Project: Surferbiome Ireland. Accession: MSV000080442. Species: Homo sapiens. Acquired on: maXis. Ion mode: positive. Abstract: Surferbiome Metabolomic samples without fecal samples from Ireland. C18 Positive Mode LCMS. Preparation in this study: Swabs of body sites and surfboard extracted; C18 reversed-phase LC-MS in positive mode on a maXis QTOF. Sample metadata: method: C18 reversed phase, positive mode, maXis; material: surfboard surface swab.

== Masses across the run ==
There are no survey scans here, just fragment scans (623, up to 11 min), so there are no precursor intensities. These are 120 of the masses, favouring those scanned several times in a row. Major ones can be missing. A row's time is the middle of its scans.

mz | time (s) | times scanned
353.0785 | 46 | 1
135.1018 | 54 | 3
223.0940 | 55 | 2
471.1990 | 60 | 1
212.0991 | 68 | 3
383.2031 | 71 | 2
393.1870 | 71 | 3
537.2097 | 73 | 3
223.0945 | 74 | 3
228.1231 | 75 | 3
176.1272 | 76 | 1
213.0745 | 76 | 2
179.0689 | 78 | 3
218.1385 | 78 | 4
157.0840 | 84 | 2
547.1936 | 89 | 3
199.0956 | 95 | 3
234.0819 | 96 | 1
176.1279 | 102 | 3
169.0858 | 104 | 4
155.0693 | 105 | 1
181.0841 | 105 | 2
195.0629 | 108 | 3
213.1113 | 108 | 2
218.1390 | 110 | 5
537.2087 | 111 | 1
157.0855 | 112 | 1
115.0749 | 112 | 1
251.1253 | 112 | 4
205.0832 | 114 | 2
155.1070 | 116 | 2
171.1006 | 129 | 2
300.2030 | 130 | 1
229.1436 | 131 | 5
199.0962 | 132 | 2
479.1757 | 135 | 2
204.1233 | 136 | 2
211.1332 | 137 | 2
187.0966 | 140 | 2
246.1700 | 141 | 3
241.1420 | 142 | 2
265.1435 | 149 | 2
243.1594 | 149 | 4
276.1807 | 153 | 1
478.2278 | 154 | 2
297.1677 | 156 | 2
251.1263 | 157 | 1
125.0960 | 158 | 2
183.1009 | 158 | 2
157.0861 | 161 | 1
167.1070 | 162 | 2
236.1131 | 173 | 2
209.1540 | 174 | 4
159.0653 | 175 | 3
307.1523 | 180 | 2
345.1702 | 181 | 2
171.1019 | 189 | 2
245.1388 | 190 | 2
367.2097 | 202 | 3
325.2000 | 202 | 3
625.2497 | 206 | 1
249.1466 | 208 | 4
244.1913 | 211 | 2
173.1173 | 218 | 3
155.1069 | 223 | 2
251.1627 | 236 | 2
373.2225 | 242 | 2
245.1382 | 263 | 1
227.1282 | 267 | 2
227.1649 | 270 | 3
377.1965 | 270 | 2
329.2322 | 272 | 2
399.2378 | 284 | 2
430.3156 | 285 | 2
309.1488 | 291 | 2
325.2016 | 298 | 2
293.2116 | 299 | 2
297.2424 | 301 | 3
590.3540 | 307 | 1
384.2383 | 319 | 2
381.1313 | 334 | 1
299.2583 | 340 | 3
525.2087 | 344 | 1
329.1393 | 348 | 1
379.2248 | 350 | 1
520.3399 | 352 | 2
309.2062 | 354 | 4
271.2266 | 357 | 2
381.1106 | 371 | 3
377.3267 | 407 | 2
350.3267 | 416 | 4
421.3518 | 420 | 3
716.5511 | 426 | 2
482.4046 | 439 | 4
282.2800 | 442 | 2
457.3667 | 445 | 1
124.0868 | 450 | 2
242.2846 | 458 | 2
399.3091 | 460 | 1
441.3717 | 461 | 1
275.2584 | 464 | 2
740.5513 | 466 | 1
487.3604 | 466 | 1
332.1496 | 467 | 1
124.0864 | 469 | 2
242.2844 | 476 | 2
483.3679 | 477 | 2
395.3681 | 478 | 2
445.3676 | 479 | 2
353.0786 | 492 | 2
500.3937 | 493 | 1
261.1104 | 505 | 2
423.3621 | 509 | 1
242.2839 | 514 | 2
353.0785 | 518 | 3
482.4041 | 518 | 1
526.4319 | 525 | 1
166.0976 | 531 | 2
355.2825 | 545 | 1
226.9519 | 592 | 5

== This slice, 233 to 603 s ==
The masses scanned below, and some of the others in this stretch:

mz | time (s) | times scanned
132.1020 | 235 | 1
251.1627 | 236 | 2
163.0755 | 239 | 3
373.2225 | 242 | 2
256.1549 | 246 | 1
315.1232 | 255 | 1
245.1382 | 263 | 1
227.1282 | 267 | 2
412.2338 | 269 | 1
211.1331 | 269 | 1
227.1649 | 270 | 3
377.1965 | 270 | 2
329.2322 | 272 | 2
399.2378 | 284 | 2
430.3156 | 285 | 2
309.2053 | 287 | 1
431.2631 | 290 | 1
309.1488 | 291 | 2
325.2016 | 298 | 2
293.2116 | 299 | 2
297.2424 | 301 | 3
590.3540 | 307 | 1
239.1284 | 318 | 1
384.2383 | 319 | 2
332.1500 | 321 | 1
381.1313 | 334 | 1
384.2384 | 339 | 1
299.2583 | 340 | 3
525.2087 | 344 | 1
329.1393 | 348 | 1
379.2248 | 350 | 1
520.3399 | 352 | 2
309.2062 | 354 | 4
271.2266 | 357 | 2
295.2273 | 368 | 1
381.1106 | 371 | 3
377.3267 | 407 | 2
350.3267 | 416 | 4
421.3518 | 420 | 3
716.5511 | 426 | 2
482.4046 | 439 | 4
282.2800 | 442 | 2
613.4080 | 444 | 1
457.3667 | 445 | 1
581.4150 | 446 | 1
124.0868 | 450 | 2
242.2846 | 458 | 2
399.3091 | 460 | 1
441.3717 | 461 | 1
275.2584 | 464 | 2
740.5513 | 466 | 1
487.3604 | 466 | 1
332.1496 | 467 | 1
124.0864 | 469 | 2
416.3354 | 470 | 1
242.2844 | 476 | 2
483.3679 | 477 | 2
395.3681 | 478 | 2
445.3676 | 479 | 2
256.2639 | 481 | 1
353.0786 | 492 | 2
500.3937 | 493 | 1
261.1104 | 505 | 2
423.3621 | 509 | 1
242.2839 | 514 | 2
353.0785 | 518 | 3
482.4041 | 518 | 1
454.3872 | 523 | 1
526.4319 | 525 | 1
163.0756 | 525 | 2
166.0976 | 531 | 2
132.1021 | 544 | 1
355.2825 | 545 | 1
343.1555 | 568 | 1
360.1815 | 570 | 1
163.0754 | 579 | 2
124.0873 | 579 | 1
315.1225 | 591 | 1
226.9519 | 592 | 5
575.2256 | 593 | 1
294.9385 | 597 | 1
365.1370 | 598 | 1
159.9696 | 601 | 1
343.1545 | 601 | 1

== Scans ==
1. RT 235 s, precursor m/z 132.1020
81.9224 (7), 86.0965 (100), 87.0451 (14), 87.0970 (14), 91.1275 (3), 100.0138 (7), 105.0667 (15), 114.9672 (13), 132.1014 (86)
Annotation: C6H14NO2+; most likely C6H13NO2 as [M+H]+. No structure assigned. Estimated probability 0.94. Likely class: Carboxylic acids and derivatives.
Annotated peaks: 86.0965 = C5H12N+ (loss of CH2O2); 132.1014 = precursor
Possible structures for C6H13NO2 [M+H]+ (probability): Leucine, CC(C)CC(N)C(=O)O (0.07); Isoleucine, CCC(C)C(N)C(=O)O (0.05); not listed (0.88)

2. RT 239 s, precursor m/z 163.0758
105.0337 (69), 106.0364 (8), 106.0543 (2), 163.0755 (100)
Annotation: C10H11O2+; most likely C10H10O2 as [M+H]+. No structure assigned. Estimated probability 0.93.
Annotated peaks: 105.0337 = C7H5O+ (loss of C3H6O); 163.0755 = precursor
Possible structures (probability): Allyl benzoate, C=CCOC(=O)c1ccccc1 as [M+H]+ (0.29); Benzoylacetone, CC(=O)CC(=O)c1ccccc1 as [M+H]+ (0.20); 2-hydroxypropyl benzoate, CC(O)COC(=O)c1ccccc1 as [M+H-H2O]+ (0.11); not listed (0.40)

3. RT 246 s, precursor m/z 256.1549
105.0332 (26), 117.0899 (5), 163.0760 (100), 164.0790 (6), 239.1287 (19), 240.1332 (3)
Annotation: Ion formula C13H22NO4+; adduct and structure open. Estimated probability 1.00. Likely class: Benzene and substituted derivatives.
Annotated peaks: 105.0332 = C7H5O+; 163.0760 = C10H11O2+; 239.1287 = C13H19O4+ (loss of NH3)

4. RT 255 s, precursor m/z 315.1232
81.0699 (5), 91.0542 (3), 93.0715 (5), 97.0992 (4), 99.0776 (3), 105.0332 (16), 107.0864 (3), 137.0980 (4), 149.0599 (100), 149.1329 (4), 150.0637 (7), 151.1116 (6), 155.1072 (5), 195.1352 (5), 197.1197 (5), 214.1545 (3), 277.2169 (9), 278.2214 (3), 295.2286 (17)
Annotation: C18H19O5+; most likely C18H18O5 as [M+H]+. No structure assigned. Estimated probability 0.93.
Annotated peaks: 81.0699 = C6H9+; 105.0332 = C7H5O+; 149.0599 = C9H9O2+ (loss of C9H10O3); 151.1116 = C10H15O+ (loss of C8H4O4)
Possible structures for C18H18O5 [M+H]+ (probability): Diethylene glycol dibenzoate, O=C(OCCOCCOC(=O)c1ccccc1)c1ccccc1 (0.40); not listed (0.60)

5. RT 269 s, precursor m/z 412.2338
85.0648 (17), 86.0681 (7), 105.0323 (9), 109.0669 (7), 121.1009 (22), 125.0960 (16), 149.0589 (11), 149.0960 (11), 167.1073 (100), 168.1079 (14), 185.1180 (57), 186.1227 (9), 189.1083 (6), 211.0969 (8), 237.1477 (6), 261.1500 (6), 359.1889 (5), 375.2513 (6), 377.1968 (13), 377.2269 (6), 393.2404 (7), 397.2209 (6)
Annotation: Ion formula probably C21H34NO7+. Estimated probability 0.82.
Annotated peaks: 85.0648 = C5H9O+; 121.1009 = C9H13+; 125.0960 = C8H13O+; 149.0589 = C9H9O2+; 149.0960 = C10H13O+; 167.1073 = C10H15O2+; 185.1180 = C10H17O3+; 211.0969 = C11H15O4+; 237.1477 = C14H21O3+ (loss of C7H13NO4); 261.1500 = C16H21O3+ (loss of C5H13NO4); 377.1968 = C21H29O6+ (loss of H2O + NH3)

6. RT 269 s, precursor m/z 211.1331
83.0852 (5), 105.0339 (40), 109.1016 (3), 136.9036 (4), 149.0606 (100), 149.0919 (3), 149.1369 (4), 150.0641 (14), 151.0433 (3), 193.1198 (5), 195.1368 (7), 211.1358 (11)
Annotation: C12H19O3+; most likely C12H18O3 as [M+H]+. No structure assigned. Estimated probability 0.92.
Annotated peaks: 83.0852 = C6H11+ (loss of C6H8O3); 105.0339 = C7H5O+; 149.0606 = C9H9O2+

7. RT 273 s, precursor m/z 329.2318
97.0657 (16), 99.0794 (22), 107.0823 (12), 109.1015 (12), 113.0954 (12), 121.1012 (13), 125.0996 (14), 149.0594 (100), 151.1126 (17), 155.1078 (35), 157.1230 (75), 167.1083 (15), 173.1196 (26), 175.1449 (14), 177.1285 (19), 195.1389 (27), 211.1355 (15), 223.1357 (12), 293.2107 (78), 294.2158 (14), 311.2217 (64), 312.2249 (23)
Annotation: Ion formula C18H33O5+; adduct and structure open. Estimated probability 0.98.
Annotated peaks: 97.0657 = C6H9O+; 109.1015 = C8H13+; 113.0954 = C7H13O+; 121.1012 = C9H13+; 149.0594 = C9H9O2+; 151.1126 = C10H15O+ (loss of C8H18O4); 157.1230 = C9H17O2+ (loss of C9H16O3); 177.1285 = C12H17O+; 195.1389 = C12H19O2+ (loss of C6H14O3); 293.2107 = C18H29O3+ (loss of 2 H2O); 311.2217 = C18H31O4+ (loss of H2O)

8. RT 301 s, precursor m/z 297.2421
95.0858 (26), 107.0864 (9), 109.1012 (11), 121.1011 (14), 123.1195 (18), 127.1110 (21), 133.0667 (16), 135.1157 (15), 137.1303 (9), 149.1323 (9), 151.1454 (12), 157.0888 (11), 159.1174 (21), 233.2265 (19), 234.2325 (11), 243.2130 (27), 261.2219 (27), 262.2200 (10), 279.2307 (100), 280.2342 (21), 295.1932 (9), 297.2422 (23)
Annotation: Ion formula C18H33O3+; adduct and structure open. Estimated probability 1.00.
Annotated peaks: 95.0858 = C7H11+; 107.0864 = C8H11+ (loss of C10H22O3); 109.1012 = C8H13+ (loss of C10H20O3); 121.1011 = C9H13+ (loss of C9H20O3); 127.1110 = C8H15O+ (loss of C10H18O2); 149.1323 = C11H17+ (loss of C7H16O3); 159.1174 = C12H15+; 233.2265 = C17H29+ (loss of CH2O2 + H2O); 261.2219 = C18H29O+ (loss of 2 H2O); 279.2307 = C18H31O2+ (loss of H2O); 297.2422 = precursor

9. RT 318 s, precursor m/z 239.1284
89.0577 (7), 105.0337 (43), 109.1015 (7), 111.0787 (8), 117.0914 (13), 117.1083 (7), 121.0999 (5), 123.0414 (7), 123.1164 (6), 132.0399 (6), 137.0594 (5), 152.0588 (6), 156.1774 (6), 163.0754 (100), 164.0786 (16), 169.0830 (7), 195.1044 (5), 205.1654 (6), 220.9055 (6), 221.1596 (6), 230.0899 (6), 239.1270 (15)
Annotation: C13H19O4+; most likely C13H18O4 as [M+H]+. No structure assigned. Estimated probability 0.98. Likely class: Benzene and substituted derivatives.
Annotated peaks: 105.0337 = C7H5O+ (loss of C6H14O3); 109.1015 = C8H13+ (loss of C5H6O4); 117.0914 = C6H13O2+ (loss of C7H6O2); 123.1164 = C9H15+ (loss of C4H4O4); 137.0594 = C8H9O2+ (loss of C5H10O2); 163.0754 = C10H11O2+ (loss of C3H8O2); 239.1270 = precursor
Possible structures for C13H18O4 [M+H]+ (probability): 1-(2-hydroxypropoxy)propan-2-yl benzoate, CC(O)COCC(C)OC(=O)c1ccccc1 (0.38); 1-(1-hydroxypropan-2-yloxy)propan-2-yl benzoate, CC(CO)OCC(C)OC(=O)c1ccccc1 (0.11); not listed (0.51)

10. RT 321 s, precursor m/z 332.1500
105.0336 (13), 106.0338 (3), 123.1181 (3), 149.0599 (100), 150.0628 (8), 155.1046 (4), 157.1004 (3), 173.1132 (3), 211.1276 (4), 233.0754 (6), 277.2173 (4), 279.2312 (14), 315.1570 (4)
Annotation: Ion formula C18H22NO5+; adduct and structure open. Estimated probability 0.98.
Annotated peaks: 105.0336 = C7H5O+; 149.0599 = C9H9O2+ (loss of C9H13NO3)

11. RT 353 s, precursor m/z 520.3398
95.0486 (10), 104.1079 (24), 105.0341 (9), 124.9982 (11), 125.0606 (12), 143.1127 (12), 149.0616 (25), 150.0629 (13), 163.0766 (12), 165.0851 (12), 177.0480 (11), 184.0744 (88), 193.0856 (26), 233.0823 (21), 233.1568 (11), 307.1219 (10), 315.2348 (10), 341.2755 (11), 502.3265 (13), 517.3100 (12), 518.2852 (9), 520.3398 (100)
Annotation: [M+H]+ of LPC 18:2, C26H50NO7P (rule-based lipid annotation).
Annotated peaks: 95.0486 = C6H7O+; 104.1079 = C5H14NO+; 105.0341 = C7H5O+; 125.0606 = C7H9O2+; 184.0744 = C5H15NO4P+; 193.0856 = C11H13O3+; 233.0823 = C13H13O4+; 502.3265 = C26H49NO6P+ (loss of H2O); 520.3398 = precursor

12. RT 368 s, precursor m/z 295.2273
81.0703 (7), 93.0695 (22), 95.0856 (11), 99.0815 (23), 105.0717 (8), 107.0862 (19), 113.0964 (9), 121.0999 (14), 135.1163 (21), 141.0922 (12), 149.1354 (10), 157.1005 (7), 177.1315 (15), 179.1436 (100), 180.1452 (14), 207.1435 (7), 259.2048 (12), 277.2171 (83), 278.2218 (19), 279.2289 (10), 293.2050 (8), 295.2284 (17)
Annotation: C18H31O3+; most likely C18H30O3 as [M+H]+. No structure assigned. Estimated probability 0.91.
Annotated peaks: 81.0703 = C6H9+; 93.0695 = C7H9+; 95.0856 = C7H11+; 99.0815 = C6H11O+ (loss of C12H20O2); 107.0862 = C8H11+ (loss of C10H20O3); 113.0964 = C7H13O+ (loss of C11H18O2); 135.1163 = C10H15+ (loss of C8H16O3); 157.1005 = C12H13+; 179.1436 = C12H19O+ (loss of C6H12O2); 259.2048 = C18H27O+ (loss of 2 H2O); 277.2171 = C18H29O2+ (loss of H2O); 295.2284 = precursor

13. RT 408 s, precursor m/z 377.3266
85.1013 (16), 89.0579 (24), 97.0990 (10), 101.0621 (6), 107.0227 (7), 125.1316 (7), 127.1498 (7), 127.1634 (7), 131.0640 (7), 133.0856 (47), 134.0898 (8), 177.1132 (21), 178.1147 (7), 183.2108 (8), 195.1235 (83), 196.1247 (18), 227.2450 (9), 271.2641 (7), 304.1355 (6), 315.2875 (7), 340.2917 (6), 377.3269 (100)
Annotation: C21H45O5+; most likely C21H44O5 as [M+H]+. No structure assigned. Estimated probability 0.91. Likely class: Organooxygen compounds.
Annotated peaks: 85.1013 = C6H13+; 125.1316 = C9H17+; 183.2108 = C13H27+ (loss of C8H18O5); 195.1235 = C8H19O5+ (loss of C13H26); 271.2641 = C17H35O2+ (loss of C4H10O3); 315.2875 = C19H39O3+ (loss of C2H6O2); 377.3269 = precursor
Possible structures for C21H44O5 [M+H]+ (probability): 2-[2-[2-(2-tridecoxyethoxy)ethoxy]ethoxy]ethanol, CCCCCCCCCCCCCOCCOCCOCCOCCO (0.43); 2-[2-[2-[2-(11-methyldodecoxy)ethoxy]ethoxy]ethoxy]ethanol, CC(C)CCCCCCCCCCOCCOCCOCCOCCO (0.05); not listed (0.52)

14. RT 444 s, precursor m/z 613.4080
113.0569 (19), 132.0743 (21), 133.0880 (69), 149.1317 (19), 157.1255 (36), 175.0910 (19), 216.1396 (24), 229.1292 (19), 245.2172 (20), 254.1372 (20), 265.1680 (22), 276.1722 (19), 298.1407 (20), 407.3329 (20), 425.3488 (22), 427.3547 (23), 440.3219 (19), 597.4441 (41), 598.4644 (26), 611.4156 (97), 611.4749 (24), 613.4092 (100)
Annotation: Ion formula probably C35H58NaO7+. This ion alone may not settle the call. Much of the strong signal is not assigned to this ion.

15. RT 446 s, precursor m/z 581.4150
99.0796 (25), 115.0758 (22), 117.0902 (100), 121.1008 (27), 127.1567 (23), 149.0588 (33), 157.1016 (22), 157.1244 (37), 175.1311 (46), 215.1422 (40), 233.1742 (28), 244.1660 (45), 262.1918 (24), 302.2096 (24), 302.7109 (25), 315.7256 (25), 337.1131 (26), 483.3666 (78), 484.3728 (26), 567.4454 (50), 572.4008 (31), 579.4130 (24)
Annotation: Low-mass fragments fit 157.1016 C12H13+, 121.1008 C9H13+, 115.0758 C6H11O2+.

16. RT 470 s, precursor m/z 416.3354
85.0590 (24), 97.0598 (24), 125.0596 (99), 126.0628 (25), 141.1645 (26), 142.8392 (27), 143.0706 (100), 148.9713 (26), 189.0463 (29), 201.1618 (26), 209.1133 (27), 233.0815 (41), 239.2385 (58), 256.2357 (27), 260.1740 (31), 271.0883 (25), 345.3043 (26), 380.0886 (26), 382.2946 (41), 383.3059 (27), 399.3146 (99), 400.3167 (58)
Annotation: Ion formula probably C23H46NO5+. This scan alone may not settle the call.

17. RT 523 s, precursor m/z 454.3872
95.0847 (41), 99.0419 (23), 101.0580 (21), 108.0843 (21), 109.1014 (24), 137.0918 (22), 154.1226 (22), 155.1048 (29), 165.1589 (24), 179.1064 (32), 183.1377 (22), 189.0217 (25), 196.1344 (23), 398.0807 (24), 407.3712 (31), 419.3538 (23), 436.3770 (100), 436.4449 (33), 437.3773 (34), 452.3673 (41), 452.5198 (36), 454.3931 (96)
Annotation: Mass differences fit H2O to 436.3770. Low-mass fragments fit 109.1014 C8H13+, 95.0847 C7H11+.

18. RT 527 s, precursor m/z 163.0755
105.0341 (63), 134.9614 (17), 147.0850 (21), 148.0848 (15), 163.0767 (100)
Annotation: Ion formula C10H11O2+; adduct and structure open. May be an in-source fragment. Estimated probability 0.95.
Annotated peaks: 105.0341 = C7H5O+ (loss of C3H6O); 163.0767 = precursor

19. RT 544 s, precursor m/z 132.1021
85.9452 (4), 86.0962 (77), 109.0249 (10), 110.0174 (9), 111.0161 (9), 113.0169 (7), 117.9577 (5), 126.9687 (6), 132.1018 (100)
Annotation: C6H14NO2+; most likely C6H13NO2 as [M+H]+. No structure assigned. Estimated probability 0.98. Likely class: Carboxylic acids and derivatives.
Annotated peaks: 86.0962 = C5H12N+ (loss of CH2O2); 132.1018 = precursor
Possible structures for C6H13NO2 [M+H]+ (probability): Isoleucine, CCC(C)C(N)C(=O)O (0.14); Leucine, CC(C)CC(N)C(=O)O (0.06); not listed (0.80)

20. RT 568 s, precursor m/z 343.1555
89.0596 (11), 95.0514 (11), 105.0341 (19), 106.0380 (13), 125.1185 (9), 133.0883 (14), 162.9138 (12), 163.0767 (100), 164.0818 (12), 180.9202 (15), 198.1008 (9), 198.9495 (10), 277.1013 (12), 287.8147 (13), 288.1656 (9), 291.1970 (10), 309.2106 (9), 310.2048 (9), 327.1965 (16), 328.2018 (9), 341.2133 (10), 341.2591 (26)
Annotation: Ion formula C20H23O5+; adduct and structure open.

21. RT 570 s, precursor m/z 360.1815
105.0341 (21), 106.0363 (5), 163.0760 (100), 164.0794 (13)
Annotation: Ion formula probably C20H26NO5+. This scan alone may not settle the call. Estimated probability 0.77.
Annotated peaks: 105.0341 = C7H5O+; 163.0760 = C10H11O2+ (loss of C10H15NO3)

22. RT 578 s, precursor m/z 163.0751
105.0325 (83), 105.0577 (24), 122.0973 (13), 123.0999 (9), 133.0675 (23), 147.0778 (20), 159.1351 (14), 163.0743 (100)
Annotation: Ion formula probably C10H11O2+.

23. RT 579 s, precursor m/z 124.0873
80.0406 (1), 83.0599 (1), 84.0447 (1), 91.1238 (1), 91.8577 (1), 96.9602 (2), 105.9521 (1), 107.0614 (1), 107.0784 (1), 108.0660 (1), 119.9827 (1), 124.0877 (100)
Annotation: Ion formula probably C6H10N3+.

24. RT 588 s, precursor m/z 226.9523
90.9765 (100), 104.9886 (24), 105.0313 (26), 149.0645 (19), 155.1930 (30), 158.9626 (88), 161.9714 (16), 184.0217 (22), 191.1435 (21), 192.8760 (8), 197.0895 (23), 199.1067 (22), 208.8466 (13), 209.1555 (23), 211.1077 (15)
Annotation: Likely salt cluster ion. This scan alone may not settle the call. Estimated probability 0.76.

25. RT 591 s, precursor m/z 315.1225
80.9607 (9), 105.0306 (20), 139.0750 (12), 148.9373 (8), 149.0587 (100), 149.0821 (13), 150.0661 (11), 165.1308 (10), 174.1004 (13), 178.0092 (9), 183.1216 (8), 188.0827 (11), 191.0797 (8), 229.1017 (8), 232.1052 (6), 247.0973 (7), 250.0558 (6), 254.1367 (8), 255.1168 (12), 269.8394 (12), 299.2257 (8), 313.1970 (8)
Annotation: Tentatively Diethylene glycol dibenzoate, O=C(OCCOCCOC(=O)c1ccccc1)c1ccccc1 (C18H18O5, [M+H]+). Estimated probability 0.54.
Annotated peaks: 139.0750 = C8H11O2+ (loss of C10H8O3); 149.0587 = C9H9O2+ (loss of C9H10O3); 188.0827 = C12H12O2+•; 247.0973 = C14H15O4+ (loss of C4H4O)
Possible structures for C18H18O5 [M+H]+ (probability): Diethylene glycol dibenzoate, O=C(OCCOCCOC(=O)c1ccccc1)c1ccccc1 (0.54); not listed (0.46)

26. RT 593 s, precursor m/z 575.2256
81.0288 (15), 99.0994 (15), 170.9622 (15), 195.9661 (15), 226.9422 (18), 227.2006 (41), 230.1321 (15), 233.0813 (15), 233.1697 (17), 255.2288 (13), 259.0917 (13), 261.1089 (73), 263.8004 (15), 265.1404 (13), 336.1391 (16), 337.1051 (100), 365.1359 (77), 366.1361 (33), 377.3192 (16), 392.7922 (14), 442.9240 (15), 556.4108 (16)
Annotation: Ion formula probably C31H36NaO9+. Estimated probability 0.54.
Annotated peaks: 227.2006 = C14H27O2+; 233.0813 = C13H13O4+; 261.1089 = C13H18NaO4+; 265.1404 = C13H22NaO4+; 365.1359 = C20H22NaO5+

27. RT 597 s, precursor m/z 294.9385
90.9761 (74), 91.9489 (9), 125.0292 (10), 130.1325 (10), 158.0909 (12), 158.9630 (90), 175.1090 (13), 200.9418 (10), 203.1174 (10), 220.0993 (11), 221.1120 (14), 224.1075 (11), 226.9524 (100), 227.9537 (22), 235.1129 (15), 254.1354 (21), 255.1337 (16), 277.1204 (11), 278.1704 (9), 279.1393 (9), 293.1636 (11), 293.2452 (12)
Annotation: Likely salt cluster ion. Estimated probability 0.80.

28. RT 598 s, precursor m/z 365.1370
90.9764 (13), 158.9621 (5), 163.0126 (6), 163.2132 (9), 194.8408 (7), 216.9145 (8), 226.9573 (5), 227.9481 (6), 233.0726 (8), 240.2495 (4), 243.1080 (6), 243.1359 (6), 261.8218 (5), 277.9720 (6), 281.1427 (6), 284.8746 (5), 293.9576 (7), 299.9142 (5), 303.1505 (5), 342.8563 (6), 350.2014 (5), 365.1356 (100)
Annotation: Ion formula C20H22NaO5+; adduct and structure open. This ion alone may not settle the call.

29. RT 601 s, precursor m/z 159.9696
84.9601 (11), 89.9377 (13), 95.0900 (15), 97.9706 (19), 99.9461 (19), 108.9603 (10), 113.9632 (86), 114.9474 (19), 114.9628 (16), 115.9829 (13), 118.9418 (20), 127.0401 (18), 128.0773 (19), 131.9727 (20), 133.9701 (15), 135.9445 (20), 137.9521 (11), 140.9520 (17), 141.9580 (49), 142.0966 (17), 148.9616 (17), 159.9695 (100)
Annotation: Ion formula probably C4H2NO4S+. The call may need more than this one scan.

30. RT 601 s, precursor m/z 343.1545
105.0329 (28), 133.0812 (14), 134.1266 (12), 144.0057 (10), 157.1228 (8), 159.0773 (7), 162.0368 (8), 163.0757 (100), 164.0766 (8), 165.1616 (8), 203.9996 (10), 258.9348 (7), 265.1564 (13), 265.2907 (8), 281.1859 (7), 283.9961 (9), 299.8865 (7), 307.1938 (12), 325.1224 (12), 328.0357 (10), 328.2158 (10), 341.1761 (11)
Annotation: Likely Di(propylene glycol) dibenzoate, CC(COCC(C)OC(=O)c1ccccc1)OC(=O)c1ccccc1 or a close isomer (C20H22O5, [M+H]+). Estimated probability 0.74. Likely class: Benzene and substituted derivatives.
Annotated peaks: 105.0329 = C7H5O+; 144.0057 = C5H4O5+•; 157.1228 = C9H17O2+ (loss of C11H6O3); 163.0757 = C10H11O2+ (loss of C10H12O3)
Possible structures for C20H22O5 [M+H]+ (probability): Di(propylene glycol) dibenzoate, CC(COCC(C)OC(=O)c1ccccc1)OC(=O)c1ccccc1 (0.43); 3-(3-benzoyloxypropoxy)propyl benzoate, O=C(OCCCOCCCOC(=O)c1ccccc1)c1ccccc1 (0.05); 2-(2-benzoyloxypropoxy)propyl benzoate, CC(COC(=O)c1ccccc1)OCC(C)OC(=O)c1ccccc1 (0.05); not listed (0.47)

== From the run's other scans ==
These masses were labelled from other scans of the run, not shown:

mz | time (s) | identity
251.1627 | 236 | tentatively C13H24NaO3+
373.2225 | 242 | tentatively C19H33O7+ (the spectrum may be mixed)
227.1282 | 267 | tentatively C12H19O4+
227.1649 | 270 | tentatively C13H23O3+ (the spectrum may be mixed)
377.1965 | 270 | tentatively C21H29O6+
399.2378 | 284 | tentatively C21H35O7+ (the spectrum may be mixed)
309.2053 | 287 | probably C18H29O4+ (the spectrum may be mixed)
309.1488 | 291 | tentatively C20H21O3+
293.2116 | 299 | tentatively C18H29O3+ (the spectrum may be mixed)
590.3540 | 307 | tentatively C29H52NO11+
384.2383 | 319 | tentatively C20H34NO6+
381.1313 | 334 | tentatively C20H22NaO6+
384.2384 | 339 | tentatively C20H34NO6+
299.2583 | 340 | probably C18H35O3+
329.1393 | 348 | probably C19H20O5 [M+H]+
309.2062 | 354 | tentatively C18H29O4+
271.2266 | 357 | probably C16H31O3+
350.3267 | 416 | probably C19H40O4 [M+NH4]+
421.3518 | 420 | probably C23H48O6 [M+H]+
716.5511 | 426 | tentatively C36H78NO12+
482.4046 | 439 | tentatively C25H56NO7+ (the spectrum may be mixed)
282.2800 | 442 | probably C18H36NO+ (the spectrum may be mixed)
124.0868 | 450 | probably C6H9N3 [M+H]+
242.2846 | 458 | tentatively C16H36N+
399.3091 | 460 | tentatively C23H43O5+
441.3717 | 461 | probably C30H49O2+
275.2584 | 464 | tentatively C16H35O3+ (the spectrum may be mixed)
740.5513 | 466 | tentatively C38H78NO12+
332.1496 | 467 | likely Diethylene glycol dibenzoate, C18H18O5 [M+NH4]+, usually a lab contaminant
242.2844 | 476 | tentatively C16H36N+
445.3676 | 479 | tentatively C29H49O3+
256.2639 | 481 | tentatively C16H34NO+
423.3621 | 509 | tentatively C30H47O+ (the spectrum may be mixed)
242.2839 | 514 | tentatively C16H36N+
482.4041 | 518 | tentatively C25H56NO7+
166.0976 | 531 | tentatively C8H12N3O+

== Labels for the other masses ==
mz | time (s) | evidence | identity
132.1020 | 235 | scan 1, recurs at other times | probably C6H13NO2 [M+H]+ (perhaps background, or a peak's tail)
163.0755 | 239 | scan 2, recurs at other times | probably C10H10O2 [M+H]+ (perhaps background, or a peak's tail)
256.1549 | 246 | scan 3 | C13H22NO4+
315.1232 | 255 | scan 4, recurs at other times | probably C18H18O5 [M+H]+ (perhaps background, or a peak's tail)
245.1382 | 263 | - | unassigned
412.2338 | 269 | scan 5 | tentatively C21H34NO7+
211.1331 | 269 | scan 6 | probably C12H18O3 [M+H]+
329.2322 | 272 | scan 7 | C18H33O5+
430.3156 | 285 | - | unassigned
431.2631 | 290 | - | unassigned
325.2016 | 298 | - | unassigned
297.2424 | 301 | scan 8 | C18H33O3+
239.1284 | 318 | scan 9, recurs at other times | probably C13H18O4 [M+H]+ (perhaps background, or a peak's tail)
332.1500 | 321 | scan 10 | C18H22NO5+
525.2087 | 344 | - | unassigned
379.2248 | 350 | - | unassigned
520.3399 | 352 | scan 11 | LPC 18:2, C26H50NO7P [M+H]+
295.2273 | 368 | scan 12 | probably C18H30O3 [M+H]+
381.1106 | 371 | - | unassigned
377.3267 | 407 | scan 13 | probably C21H44O5 [M+H]+
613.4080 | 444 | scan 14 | tentatively C35H58NaO7+ (the spectrum may be mixed)
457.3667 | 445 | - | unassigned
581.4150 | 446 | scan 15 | unassigned
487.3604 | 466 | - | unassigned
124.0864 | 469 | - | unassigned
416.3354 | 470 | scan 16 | tentatively C23H46NO5+
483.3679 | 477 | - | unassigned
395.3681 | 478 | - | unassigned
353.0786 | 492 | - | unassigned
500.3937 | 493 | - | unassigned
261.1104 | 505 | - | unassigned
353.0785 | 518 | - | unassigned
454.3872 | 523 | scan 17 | unassigned
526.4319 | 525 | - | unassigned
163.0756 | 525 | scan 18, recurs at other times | C10H11O2+ (perhaps background, or a peak's tail)
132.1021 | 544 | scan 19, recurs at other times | probably C6H13NO2 [M+H]+ (perhaps background, or a peak's tail)
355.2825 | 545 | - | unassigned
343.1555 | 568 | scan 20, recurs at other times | probably C20H23O5+ (perhaps background, or a peak's tail)
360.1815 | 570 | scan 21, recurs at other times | tentatively C20H26NO5+ (perhaps background, or a peak's tail)
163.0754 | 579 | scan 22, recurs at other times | tentatively C10H11O2+ (perhaps background, or a peak's tail)
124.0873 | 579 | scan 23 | tentatively C6H10N3+
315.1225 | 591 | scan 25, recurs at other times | tentatively Diethylene glycol dibenzoate, C18H18O5 [M+H]+, usually a lab contaminant (perhaps background, or a peak's tail)
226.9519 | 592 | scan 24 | probably a salt cluster ion
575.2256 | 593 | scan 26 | tentatively C31H36NaO9+
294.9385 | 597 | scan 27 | probably a salt cluster ion
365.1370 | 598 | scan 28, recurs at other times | probably C20H22NaO5+ (perhaps background, or a peak's tail)
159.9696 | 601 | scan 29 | tentatively C4H2NO4S+
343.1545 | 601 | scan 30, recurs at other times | likely Di(propylene glycol) dibenzoate or an isomer, C20H22O5 [M+H]+, usually a lab contaminant (perhaps background, or a peak's tail)